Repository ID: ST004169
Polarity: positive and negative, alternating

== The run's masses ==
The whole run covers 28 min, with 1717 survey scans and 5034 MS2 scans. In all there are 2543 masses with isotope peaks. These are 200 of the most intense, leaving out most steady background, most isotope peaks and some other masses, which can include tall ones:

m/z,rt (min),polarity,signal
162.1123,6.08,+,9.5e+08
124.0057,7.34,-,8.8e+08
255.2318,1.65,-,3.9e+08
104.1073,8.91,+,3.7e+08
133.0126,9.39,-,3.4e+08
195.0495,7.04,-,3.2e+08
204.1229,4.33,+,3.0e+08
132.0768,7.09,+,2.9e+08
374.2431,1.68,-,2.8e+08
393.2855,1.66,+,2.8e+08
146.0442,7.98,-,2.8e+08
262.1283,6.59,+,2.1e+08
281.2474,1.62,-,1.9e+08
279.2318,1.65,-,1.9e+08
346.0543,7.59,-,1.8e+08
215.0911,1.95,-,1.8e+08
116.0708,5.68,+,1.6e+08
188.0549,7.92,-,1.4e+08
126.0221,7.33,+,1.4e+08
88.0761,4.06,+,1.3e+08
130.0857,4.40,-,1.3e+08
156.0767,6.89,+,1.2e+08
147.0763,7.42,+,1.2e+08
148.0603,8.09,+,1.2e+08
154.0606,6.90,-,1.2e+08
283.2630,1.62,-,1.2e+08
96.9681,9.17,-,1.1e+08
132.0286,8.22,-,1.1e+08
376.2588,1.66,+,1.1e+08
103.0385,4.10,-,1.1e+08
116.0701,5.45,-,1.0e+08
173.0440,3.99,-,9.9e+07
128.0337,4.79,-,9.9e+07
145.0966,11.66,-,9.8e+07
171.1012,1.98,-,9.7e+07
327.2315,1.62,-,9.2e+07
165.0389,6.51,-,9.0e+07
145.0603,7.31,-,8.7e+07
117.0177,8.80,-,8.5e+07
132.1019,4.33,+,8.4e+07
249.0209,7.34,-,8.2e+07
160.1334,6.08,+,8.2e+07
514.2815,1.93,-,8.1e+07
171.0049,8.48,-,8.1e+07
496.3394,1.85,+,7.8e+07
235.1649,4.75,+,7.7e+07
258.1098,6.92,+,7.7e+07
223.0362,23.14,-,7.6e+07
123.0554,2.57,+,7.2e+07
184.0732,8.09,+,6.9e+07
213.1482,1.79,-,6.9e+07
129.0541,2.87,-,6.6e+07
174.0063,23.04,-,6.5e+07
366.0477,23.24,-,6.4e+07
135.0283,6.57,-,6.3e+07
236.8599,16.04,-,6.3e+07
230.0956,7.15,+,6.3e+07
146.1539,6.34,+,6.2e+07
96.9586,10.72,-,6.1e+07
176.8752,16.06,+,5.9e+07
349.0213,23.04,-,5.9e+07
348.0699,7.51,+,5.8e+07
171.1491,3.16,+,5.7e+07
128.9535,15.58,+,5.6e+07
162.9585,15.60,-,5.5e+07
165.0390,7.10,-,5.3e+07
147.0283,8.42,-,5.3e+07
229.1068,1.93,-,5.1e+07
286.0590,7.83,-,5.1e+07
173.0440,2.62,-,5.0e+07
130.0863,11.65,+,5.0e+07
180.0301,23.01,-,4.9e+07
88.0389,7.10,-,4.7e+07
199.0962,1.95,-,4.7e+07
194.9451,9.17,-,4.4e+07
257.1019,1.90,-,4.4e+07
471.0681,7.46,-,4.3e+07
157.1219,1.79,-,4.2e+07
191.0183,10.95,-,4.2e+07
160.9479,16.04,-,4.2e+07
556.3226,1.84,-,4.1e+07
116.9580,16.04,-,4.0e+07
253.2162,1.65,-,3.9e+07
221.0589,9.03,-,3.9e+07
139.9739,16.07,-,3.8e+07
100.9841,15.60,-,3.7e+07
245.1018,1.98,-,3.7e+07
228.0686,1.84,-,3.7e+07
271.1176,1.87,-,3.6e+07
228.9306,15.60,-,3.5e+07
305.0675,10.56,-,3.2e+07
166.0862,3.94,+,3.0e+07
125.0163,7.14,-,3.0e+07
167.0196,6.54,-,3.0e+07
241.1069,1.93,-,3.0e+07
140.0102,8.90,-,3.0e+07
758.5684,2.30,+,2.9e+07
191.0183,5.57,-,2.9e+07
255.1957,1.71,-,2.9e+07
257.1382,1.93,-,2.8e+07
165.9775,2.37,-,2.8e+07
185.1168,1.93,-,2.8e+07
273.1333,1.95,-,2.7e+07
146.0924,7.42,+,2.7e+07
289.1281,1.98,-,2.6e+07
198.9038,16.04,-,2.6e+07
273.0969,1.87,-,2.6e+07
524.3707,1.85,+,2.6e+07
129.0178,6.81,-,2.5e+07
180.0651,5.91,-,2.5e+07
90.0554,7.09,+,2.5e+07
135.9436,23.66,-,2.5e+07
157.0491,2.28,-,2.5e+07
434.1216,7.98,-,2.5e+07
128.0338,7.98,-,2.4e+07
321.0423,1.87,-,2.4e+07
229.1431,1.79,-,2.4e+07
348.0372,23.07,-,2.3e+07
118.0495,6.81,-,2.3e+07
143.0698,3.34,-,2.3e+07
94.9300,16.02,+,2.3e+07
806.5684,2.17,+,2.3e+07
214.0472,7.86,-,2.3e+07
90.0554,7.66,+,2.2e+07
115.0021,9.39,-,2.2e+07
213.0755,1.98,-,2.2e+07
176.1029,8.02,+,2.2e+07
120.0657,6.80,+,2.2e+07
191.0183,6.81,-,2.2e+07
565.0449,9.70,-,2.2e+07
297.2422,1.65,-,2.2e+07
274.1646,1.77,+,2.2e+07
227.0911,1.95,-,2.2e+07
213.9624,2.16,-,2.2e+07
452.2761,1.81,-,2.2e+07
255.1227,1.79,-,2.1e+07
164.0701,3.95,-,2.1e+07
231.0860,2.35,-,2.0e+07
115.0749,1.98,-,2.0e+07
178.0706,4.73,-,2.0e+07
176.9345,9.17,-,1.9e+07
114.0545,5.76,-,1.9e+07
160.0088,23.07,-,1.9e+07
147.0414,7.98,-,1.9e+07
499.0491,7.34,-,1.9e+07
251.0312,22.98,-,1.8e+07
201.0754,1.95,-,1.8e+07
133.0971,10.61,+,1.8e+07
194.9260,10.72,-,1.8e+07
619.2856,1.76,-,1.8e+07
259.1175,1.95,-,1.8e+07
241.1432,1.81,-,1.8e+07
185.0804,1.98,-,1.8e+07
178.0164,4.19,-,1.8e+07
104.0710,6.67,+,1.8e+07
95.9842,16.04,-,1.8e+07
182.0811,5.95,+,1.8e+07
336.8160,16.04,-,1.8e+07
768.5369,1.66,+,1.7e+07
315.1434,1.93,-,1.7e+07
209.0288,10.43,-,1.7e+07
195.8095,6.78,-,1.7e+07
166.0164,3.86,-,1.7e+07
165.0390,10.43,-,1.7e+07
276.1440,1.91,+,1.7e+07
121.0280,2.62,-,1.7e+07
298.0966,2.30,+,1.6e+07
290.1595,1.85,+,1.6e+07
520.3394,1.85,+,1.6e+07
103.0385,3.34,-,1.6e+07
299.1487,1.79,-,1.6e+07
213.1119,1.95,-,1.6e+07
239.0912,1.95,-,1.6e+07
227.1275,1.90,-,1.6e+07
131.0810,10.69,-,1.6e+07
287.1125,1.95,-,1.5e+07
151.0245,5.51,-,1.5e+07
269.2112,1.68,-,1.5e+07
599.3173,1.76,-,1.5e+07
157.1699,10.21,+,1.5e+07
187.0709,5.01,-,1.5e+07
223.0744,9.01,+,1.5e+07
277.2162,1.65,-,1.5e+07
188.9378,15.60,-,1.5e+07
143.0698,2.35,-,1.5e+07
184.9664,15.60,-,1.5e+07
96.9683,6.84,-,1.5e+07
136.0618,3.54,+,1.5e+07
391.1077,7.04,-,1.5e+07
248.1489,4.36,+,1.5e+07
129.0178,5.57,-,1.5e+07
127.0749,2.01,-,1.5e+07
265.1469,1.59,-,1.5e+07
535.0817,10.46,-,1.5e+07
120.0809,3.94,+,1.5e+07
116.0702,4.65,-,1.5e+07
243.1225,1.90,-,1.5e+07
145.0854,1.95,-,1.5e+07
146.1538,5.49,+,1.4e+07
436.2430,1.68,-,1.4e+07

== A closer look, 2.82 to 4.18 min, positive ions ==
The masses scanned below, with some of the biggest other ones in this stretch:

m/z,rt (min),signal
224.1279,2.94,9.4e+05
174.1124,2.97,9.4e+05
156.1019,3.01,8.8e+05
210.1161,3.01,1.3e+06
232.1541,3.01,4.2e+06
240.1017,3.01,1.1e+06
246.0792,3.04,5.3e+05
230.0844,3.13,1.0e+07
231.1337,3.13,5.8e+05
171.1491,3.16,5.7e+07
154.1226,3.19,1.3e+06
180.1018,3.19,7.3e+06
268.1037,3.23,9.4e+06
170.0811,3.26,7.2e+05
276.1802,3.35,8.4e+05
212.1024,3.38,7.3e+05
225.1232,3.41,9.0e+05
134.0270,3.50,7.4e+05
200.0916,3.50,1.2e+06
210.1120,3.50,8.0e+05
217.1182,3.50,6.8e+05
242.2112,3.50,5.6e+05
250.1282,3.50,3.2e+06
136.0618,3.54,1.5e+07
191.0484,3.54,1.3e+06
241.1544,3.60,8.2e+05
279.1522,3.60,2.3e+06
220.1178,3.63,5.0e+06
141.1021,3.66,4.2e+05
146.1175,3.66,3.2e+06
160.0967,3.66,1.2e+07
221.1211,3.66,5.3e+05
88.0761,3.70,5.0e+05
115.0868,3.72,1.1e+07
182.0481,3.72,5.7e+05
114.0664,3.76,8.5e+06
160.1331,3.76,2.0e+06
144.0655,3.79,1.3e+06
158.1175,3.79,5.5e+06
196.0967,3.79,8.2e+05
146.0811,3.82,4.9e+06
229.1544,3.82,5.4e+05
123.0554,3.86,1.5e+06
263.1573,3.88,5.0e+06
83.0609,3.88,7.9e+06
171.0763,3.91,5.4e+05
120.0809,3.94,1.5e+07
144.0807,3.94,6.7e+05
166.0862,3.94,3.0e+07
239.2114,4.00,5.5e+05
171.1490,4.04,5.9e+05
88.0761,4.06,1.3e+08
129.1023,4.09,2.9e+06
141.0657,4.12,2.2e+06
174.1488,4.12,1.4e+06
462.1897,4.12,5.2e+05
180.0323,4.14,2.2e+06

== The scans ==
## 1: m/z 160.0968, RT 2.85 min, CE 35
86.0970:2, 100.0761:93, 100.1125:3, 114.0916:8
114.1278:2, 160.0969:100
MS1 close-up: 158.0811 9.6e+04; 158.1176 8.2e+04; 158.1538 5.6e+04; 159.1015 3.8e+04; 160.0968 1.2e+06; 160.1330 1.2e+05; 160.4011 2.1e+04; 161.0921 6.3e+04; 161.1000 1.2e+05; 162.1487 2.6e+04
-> Likely formula C7H13NO3 ([M+H]+, ion C7H14NO3+).
Peak formulas, by exact mass:
m/z 160.0969 C7H14NO3+ precursor
m/z 114.0916 C6H12NO+
m/z 100.0761 C5H10NO+

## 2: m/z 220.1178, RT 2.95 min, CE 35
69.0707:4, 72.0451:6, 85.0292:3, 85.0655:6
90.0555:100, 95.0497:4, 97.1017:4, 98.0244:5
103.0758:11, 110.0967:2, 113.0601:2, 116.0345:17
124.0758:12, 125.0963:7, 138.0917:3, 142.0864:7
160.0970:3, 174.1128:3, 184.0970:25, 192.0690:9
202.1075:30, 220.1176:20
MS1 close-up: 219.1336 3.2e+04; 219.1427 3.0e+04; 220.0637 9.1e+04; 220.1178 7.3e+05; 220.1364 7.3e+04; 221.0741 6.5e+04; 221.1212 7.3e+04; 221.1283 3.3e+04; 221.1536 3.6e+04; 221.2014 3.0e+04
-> pantothenic acid, C9H17NO5, [M+H]+, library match (level 2). SMILES CC(C)(CO)C(O)C(=O)NCCC(=O)O.
Peak formulas, by exact mass:
m/z 220.1176 C9H18NO5+ precursor
m/z 202.1075 C9H16NO4+
m/z 184.0970 C9H14NO3+
m/z 174.1128 C8H16NO3+
m/z 160.0970 C7H14NO3+ from *CNC(=O)C(O)C(C)(C)CO
m/z 142.0864 C7H12NO2+
m/z 124.0758 C7H10NO+
m/z 116.0345 C4H6NO3+ from *C(=O)NCCC(=O)O
m/z 113.0601 C6H9O2+
m/z 103.0758 C5H11O2+ from *C(O)C(C)(C)CO
m/z 98.0244 C4H4NO2+
m/z 95.0497 C6H7O+
m/z 90.0555 C3H8NO2+
m/z 85.0655 C5H9O+
m/z 72.0451 C3H6NO+
m/z 69.0707 C5H9+

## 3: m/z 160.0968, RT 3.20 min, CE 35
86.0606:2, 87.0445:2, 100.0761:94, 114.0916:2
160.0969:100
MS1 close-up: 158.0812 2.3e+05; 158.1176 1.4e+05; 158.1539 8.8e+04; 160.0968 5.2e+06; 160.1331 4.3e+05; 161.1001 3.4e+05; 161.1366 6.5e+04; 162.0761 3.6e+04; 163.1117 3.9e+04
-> Likely formula C7H13NO3 ([M+H]+, ion C7H14NO3+).
Chance of each structure for C7H13NO3 [M+H]+:
C2:0 N-Acyl 5-aminovaleric acid, CC(=O)NCCCCC(=O)O 0.27
3-morpholin-4-ylpropanoic acid, O=C(O)CCN1CCOCC1 0.03
none of these 0.70
Peak formulas, by exact mass:
m/z 160.0969 C7H14NO3+ precursor
m/z 100.0761 C5H10NO+

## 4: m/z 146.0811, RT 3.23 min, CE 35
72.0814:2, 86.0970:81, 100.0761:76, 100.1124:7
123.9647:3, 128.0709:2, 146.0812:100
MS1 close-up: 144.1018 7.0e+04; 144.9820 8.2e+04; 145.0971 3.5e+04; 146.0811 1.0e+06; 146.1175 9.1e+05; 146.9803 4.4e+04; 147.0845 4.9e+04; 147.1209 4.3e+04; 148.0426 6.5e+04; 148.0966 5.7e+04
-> Likely formula C6H11NO3 ([M+H]+, ion C6H12NO3+).
Peak formulas, by exact mass:
m/z 146.0812 C6H12NO3+ precursor
m/z 100.0761 C5H10NO+

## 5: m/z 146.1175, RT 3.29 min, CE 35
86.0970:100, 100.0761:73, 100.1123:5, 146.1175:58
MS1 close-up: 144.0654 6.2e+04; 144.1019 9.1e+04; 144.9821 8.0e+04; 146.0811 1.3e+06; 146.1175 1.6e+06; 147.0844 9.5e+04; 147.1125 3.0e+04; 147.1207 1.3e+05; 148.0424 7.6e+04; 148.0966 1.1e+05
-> Composition C7H16NO2+; not identified further. Class: Carboxylic acids and derivatives.
Peak formulas, by exact mass:
m/z 146.1175 C7H16NO2+ precursor
m/z 100.1123 C6H14N+
m/z 100.0761 C5H10NO+
m/z 86.0970 C5H12N+

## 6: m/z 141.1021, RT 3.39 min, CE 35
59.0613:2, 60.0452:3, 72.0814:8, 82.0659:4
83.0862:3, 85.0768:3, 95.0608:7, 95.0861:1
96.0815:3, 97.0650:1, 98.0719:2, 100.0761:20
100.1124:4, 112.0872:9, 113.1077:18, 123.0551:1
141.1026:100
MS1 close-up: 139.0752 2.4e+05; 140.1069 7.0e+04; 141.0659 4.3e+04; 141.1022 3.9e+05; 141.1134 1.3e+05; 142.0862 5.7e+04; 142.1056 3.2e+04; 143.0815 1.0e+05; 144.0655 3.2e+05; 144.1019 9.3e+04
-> Composition C7H13N2O+; not identified further.
Peak formulas, by exact mass:
m/z 141.1026 C7H13N2O+ precursor
m/z 113.1077 C6H13N2+
m/z 100.0761 C5H10NO+
m/z 96.0815 C6H10N+
m/z 95.0608 C5H7N2+
m/z 85.0768 C4H9N2+
m/z 83.0862 C6H11+
m/z 82.0659 C5H8N+
m/z 72.0814 C4H10N+
m/z 60.0452 C2H6NO+
m/z 59.0613 C2H7N2+

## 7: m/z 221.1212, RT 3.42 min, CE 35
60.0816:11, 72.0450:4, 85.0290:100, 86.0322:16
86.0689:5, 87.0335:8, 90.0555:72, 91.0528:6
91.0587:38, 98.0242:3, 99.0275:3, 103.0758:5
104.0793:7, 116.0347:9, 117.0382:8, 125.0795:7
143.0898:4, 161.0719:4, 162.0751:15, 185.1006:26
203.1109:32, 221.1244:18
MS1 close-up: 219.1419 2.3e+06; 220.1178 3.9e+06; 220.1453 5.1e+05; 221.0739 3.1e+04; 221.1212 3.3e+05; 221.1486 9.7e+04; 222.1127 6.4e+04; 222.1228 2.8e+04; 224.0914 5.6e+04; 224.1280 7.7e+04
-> Precursor loses H2O to 203.1109, 2 H2O to 185.1006.

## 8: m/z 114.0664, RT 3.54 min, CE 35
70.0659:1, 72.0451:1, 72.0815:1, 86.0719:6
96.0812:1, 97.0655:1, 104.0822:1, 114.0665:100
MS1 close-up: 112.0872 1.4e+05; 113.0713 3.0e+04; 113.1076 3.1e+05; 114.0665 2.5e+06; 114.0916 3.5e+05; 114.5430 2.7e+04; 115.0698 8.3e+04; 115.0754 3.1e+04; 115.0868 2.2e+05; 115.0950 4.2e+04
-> Ion formula probably C4H8N3O+. The call may need more than this one scan.
Chance of each structure:
Creatinine, CN1CC(=O)NC1=N as [M+H]+ 0.45
Creatine, CN(CC(=O)O)C(=N)N as [M+H-H2O]+ 0.03
none of these 0.52
Peak formulas, by exact mass:
m/z 114.0665 C4H8N3O+ precursor
m/z 86.0719 C3H8N3+
m/z 72.0451 C3H6NO+

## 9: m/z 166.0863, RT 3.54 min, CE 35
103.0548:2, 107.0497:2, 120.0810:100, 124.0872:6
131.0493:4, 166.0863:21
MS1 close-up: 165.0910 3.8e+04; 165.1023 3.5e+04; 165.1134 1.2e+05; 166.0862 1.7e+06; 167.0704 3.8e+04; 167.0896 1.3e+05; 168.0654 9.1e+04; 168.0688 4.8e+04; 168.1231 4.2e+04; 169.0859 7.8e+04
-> [M+H]+, C9H11NO2, NC(Cc1ccccc1)C(=O)O, Phenylalanine [level 2].
Peak formulas, by exact mass:
m/z 166.0863 C9H12NO2+ precursor
m/z 131.0493 C9H7O+
m/z 120.0810 C8H10N+
m/z 107.0497 C7H7O+
m/z 103.0548 C8H7+

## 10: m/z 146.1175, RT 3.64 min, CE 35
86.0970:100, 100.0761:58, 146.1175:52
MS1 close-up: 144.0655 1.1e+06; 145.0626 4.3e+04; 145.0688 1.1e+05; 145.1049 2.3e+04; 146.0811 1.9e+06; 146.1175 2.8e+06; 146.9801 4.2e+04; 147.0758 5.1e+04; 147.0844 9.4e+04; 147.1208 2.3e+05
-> Composition C7H16NO2+; not identified further.
Peak formulas, by exact mass:
m/z 146.1175 C7H16NO2+ precursor
m/z 100.0761 C5H10NO+
m/z 86.0970 C5H12N+

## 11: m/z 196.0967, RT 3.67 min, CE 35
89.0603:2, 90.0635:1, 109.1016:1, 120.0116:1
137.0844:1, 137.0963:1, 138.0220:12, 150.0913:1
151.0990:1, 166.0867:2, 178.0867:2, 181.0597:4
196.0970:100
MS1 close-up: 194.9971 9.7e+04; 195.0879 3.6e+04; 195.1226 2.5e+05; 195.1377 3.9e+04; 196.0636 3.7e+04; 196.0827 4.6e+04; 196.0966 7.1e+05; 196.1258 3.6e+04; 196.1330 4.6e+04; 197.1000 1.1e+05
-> Precursor loses H2O to 178.0867, CH2O to 166.0867, CH2O2 to 150.0913. Small ions: 89.0603 C4H9O2+.

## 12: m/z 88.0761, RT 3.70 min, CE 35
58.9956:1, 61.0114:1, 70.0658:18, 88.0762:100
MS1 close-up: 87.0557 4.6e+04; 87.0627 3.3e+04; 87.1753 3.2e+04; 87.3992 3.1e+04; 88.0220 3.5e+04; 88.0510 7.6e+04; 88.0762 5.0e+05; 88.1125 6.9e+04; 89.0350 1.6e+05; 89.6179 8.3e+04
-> Likely formula C4H9NO ([M+H]+, ion C4H10NO+).
Chance of each structure for C4H9NO [M+H]+:
2-(1-Aziridinyl)ethanol, OCCN1CC1 0.31
2-aminobut-3-en-2-ol, C=CC(C)(N)O 0.06
3-aminobut-3-en-2-ol, C=C(N)C(C)O 0.05
none of these 0.58
Peak formulas, by exact mass:
m/z 88.0762 C4H10NO+ precursor
m/z 70.0658 C4H8N+

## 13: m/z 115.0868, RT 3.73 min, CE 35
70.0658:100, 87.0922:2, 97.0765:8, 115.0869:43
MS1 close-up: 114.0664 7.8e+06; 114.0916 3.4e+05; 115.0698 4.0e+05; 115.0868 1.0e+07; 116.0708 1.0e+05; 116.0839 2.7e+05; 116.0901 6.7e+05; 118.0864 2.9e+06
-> Likely formula C5H10N2O ([M+H]+, ion C5H11N2O+).
Chance of each structure:
3-aminopiperidin-2-one, NC1CCCNC1=O as [M+H]+ 0.43
Ornithine, NCCCC(N)C(=O)O as [M+H-H2O]+ 0.26
none of these 0.31
Peak formulas, by exact mass:
m/z 115.0869 C5H11N2O+ precursor
m/z 97.0765 C5H9N2+
m/z 70.0658 C4H8N+

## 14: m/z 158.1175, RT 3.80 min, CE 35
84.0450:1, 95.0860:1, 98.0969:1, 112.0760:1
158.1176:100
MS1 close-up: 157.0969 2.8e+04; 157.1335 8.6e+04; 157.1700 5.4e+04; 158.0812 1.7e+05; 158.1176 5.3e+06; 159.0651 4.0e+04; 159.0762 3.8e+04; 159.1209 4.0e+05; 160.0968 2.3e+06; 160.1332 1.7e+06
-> Likely formula C8H15NO2 ([M+H]+, ion C8H16NO2+).
Peak formulas, by exact mass:
m/z 158.1176 C8H16NO2+ precursor
m/z 112.0760 C6H10NO+
m/z 98.0969 C6H12N+
m/z 95.0860 C7H11+
m/z 84.0450 C4H6NO+

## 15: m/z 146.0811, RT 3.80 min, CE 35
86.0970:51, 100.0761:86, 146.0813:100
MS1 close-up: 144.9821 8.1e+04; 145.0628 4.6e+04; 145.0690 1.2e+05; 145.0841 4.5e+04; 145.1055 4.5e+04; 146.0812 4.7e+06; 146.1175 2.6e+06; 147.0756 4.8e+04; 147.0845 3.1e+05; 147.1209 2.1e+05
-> Likely formula C6H11NO3 ([M+H]+, ion C6H12NO3+).
Chance of each structure for C6H11NO3 [M+H]+:
O=C(O)C1CCC(O)CN1 0.23
N-(2-Carboxymethyl)-morpholine, O=C(O)CN1CCOCC1 0.10
6-amino-2-oxohexanoic acid, NCCCCC(=O)C(=O)O 0.05
none of these 0.62
Peak formulas, by exact mass:
m/z 146.0813 C6H12NO3+ precursor
m/z 100.0761 C5H10NO+

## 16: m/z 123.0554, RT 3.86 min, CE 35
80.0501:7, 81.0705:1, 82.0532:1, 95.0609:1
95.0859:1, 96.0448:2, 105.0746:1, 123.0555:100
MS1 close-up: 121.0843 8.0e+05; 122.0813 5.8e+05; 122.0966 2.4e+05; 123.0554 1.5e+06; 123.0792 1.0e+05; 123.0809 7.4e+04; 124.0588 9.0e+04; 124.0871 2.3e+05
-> Tentatively Nicotinamide, NC(=O)c1cccnc1 or a related isomer (C6H6N2O, [M+H]+).
Chance of each structure for C6H6N2O [M+H]+:
Nicotinamide, NC(=O)c1cccnc1 0.44
Isonicotinamide, NC(=O)c1ccncc1 0.05
none of these 0.51
Peak formulas, by exact mass:
m/z 123.0555 C6H7N2O+ precursor
m/z 96.0448 C5H6NO+
m/z 95.0609 C5H7N2+
m/z 80.0501 C5H6N+

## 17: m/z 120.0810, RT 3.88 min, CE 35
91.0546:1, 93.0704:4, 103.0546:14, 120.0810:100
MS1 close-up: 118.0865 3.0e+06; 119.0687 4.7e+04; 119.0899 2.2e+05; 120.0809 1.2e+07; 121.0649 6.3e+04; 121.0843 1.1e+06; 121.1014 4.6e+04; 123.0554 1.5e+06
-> This mass peaks at the same time as that of scan 9, whose fragments include this mass, so it may be a piece formed before the scan. From this scan alone: Composition C8H10N+; not identified further. Possibly formed in the source.
Peak formulas, by exact mass:
m/z 120.0810 C8H10N+ precursor
m/z 103.0546 C8H7+
m/z 93.0704 C7H9+
m/z 91.0546 C7H7+

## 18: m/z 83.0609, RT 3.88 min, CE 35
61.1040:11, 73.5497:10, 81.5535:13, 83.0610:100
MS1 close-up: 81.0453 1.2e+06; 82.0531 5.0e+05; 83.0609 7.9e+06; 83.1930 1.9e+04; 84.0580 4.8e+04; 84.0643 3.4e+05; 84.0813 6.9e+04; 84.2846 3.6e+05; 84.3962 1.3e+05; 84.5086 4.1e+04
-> Ion formula probably C4H7N2+. Possibly formed in the source.

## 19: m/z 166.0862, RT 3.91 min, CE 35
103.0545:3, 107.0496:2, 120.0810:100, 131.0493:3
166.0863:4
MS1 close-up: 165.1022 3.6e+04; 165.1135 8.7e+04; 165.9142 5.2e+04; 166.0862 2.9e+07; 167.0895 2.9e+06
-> Phenylalanine, C9H11NO2, [M+H]+, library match (level 2). SMILES NC(Cc1ccccc1)C(=O)O.
Peak formulas, by exact mass:
m/z 166.0863 C9H12NO2+ precursor
m/z 131.0493 C9H7O+
m/z 120.0810 C8H10N+
m/z 107.0496 C7H7O+
m/z 103.0545 C8H7+

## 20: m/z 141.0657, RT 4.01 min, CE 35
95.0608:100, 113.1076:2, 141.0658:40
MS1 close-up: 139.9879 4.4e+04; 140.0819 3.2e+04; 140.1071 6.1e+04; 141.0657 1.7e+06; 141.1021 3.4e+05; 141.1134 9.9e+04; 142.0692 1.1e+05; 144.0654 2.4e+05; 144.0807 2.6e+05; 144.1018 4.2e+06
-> Likely formula C6H8N2O2 ([M+H]+, ion C6H9N2O2+).
Chance of each structure for C6H8N2O2 [M+H]+:
Methylimidazoleacetic acid, Cn1cnc(CC(=O)O)c1 0.32
none of these 0.68
Peak formulas, by exact mass:
m/z 141.0658 C6H9N2O2+ precursor
m/z 95.0608 C5H7N2+

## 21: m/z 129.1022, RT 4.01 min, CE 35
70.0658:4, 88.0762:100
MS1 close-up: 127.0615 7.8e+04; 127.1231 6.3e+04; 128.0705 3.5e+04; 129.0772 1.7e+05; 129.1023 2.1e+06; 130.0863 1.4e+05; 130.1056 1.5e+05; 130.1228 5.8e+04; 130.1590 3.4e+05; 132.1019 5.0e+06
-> Composition C6H13N2O+; not identified further.
Peak formulas, by exact mass:
m/z 88.0762 C4H10NO+

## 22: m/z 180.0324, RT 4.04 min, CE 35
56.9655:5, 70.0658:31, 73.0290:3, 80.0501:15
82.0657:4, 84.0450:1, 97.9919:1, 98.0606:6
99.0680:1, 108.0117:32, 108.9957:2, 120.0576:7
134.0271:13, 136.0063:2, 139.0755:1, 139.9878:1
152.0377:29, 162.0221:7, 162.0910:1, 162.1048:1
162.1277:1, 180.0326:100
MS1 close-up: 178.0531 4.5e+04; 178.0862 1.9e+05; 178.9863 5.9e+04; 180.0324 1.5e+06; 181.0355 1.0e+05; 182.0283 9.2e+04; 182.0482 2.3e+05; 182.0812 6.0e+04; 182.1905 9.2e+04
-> Composition C5H10NO4S+; not identified further.
Peak formulas, by exact mass:
m/z 180.0326 C5H10NO4S+ precursor
m/z 162.0221 C5H8NO3S+
m/z 152.0377 C4H10NO3S+
m/z 136.0063 C3H6NO3S+
m/z 134.0271 C4H8NO2S+
m/z 108.9957 C2H5O3S+
m/z 108.0117 C2H6NO2S+
m/z 98.0606 C5H8NO+
m/z 82.0657 C5H8N+
m/z 80.0501 C5H6N+
m/z 73.0290 C3H5O2+
m/z 70.0658 C4H8N+

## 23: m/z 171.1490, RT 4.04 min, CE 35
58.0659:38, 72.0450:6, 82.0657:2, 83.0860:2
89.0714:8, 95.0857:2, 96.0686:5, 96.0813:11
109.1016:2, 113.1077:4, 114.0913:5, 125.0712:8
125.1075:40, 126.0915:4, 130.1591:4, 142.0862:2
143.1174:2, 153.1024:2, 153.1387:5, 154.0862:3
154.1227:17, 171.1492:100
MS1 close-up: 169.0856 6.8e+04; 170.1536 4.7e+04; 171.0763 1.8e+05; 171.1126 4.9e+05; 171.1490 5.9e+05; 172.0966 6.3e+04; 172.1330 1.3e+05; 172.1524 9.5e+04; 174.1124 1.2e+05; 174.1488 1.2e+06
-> Likely formula C9H18N2O ([M+H]+, ion C9H19N2O+). The spectrum may be mixed.
Peak formulas, by exact mass:
m/z 171.1492 C9H19N2O+ precursor
m/z 154.1227 C9H16NO+
m/z 153.1387 C9H17N2+
m/z 143.1174 C7H15N2O+
m/z 126.0915 C7H12NO+
m/z 125.1075 C7H13N2+
m/z 114.0913 C6H12NO+
m/z 113.1077 C6H13N2+
m/z 109.1016 C8H13+
m/z 96.0813 C6H10N+
m/z 89.0714 C3H9N2O+
m/z 82.0657 C5H8N+
m/z 72.0450 C3H6NO+
m/z 58.0659 C3H8N+

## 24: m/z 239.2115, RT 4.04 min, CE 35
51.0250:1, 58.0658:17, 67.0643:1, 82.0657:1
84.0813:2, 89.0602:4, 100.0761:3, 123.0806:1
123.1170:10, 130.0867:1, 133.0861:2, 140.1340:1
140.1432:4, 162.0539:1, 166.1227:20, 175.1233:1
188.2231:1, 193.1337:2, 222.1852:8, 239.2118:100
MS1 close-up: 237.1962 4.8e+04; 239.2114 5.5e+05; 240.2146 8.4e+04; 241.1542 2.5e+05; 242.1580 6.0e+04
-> Likely formula C14H26N2O ([M+H]+, ion C14H27N2O+).
Chance of each structure for C14H26N2O [M+H]+:
1-(2,2,6,6-tetramethylpiperidin-4-yl)piperidin-2-one, CC1(C)CC(N2CCCCC2=O)CC(C)(C)N1 0.42
3-methyl-N-(2,2,6,6-tetramethylpiperidin-4-yl)but-2-enamide, CC(C)=CC(=O)NC1CC(C)(C)NC(C)(C)C1 0.11
2-methyl-N-(2,2,6,6-tetramethylpiperidin-4-yl)but-2-enamide, CC=C(C)C(=O)NC1CC(C)(C)NC(C)(C)C1 0.04
N-(2,2,6,6-tetramethylpiperidin-4-yl)cyclobutanecarboxamide, CC1(C)CC(NC(=O)C2CCC2)CC(C)(C)N1 0.03
none of these 0.40
Peak formulas, by exact mass:
m/z 239.2118 C14H27N2O+ precursor
m/z 222.1852 C14H24NO+
m/z 166.1227 C10H16NO+
m/z 140.1432 C9H18N+
m/z 123.1170 C9H15+
m/z 123.0806 C8H11O+
m/z 100.0761 C5H10NO+
m/z 84.0813 C5H10N+
m/z 82.0657 C5H8N+
m/z 58.0658 C3H8N+

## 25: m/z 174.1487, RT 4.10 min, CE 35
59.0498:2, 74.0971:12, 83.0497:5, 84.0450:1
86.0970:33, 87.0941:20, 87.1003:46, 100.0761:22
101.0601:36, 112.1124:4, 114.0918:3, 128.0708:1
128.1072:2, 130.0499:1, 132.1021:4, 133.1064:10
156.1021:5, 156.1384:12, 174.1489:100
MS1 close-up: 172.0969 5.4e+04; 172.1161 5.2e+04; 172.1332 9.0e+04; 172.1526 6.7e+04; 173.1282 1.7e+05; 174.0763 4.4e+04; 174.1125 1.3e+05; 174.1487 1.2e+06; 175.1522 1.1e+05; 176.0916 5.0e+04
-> Composition C9H20NO2+; not identified further.
Peak formulas, by exact mass:
m/z 174.1489 C9H20NO2+ precursor
m/z 156.1384 C9H18NO+
m/z 132.1021 C6H14NO2+
m/z 128.1072 C7H14NO+
m/z 114.0918 C6H12NO+
m/z 112.1124 C7H14N+
m/z 101.0601 C5H9O2+
m/z 100.0761 C5H10NO+
m/z 86.0970 C5H12N+
m/z 83.0497 C5H7O+
m/z 74.0971 C4H12N+

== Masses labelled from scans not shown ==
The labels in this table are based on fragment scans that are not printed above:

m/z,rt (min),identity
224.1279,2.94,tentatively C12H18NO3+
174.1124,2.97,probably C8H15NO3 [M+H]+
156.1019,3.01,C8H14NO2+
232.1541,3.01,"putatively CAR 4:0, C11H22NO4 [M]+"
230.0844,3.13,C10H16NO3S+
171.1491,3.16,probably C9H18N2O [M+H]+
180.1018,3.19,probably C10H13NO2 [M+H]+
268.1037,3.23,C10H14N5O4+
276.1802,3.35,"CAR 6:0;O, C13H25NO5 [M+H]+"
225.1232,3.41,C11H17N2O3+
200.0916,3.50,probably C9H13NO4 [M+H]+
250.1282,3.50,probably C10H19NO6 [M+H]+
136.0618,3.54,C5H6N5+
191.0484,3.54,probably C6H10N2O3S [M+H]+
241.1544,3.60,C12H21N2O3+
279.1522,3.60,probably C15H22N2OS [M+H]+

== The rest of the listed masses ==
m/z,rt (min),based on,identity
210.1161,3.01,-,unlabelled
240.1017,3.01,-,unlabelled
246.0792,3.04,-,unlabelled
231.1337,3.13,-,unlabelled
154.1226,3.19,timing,probably [M+H-NH3]+ of the molecule that gives 171.1491 (C9H18N2O)
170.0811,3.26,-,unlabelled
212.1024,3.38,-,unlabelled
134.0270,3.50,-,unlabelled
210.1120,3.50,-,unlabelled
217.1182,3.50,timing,probably [M+NH4]+ of the molecule that gives 200.0916 (C9H13NO4)
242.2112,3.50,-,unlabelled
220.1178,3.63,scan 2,"putatively pantothenic acid, C9H17NO5 [M+H]+"
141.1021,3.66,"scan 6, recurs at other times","C7H13N2O+ (perhaps background, or a peak's tail)"
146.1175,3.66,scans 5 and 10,C7H16NO2+
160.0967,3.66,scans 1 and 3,probably C7H13NO3 [M+H]+
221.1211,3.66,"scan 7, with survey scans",probably an isotope peak of 220.1178
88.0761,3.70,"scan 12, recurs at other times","probably C4H9NO [M+H]+ (perhaps background, or a peak's tail)"
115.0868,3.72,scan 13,probably C5H10N2O [M+H]+
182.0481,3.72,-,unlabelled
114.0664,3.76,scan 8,tentatively C4H8N3O+
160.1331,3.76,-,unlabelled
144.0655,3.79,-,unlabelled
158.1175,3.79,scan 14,probably C8H15NO2 [M+H]+
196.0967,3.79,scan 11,unlabelled
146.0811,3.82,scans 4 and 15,probably C6H11NO3 [M+H]+
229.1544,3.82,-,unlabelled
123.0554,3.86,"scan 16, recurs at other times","tentatively Nicotinamide or an isomer, C6H6N2O [M+H]+ (perhaps background, or a peak's tail)"
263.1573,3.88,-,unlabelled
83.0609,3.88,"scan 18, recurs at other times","tentatively C4H7N2+ (perhaps background, or a peak's tail)"
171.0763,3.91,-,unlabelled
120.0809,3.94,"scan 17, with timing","C8H10N+, probably an in-source fragment of the molecule that gives 166.0862 (putatively Phenylalanine)"
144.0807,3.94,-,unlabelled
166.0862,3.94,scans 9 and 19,"putatively Phenylalanine, C9H11NO2 [M+H]+"
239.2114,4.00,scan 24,probably C14H26N2O [M+H]+
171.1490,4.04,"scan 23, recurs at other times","probably C9H18N2O [M+H]+ (the spectrum may be mixed) (perhaps background, or a peak's tail)"
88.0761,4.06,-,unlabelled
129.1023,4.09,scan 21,C6H13N2O+
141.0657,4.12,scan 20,probably C6H8N2O2 [M+H]+
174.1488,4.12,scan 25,C9H20NO2+
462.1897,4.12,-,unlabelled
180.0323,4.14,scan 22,C5H10NO4S+

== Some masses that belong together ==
- At 3.16 min, 2 masses probably come from one molecule, C9H18N2O: 171.1491 [M+H]+ and 154.1226 [M+H-NH3]+.
- At 3.50 min, 2 masses probably come from one molecule, C9H13NO4: 200.0916 [M+H]+ and 217.1182 [M+NH4]+.
- At 3.94 min, 2 masses probably come from one molecule, putatively Phenylalanine (C9H11NO2): 166.0862 [M+H]+ and 120.0809 fragment.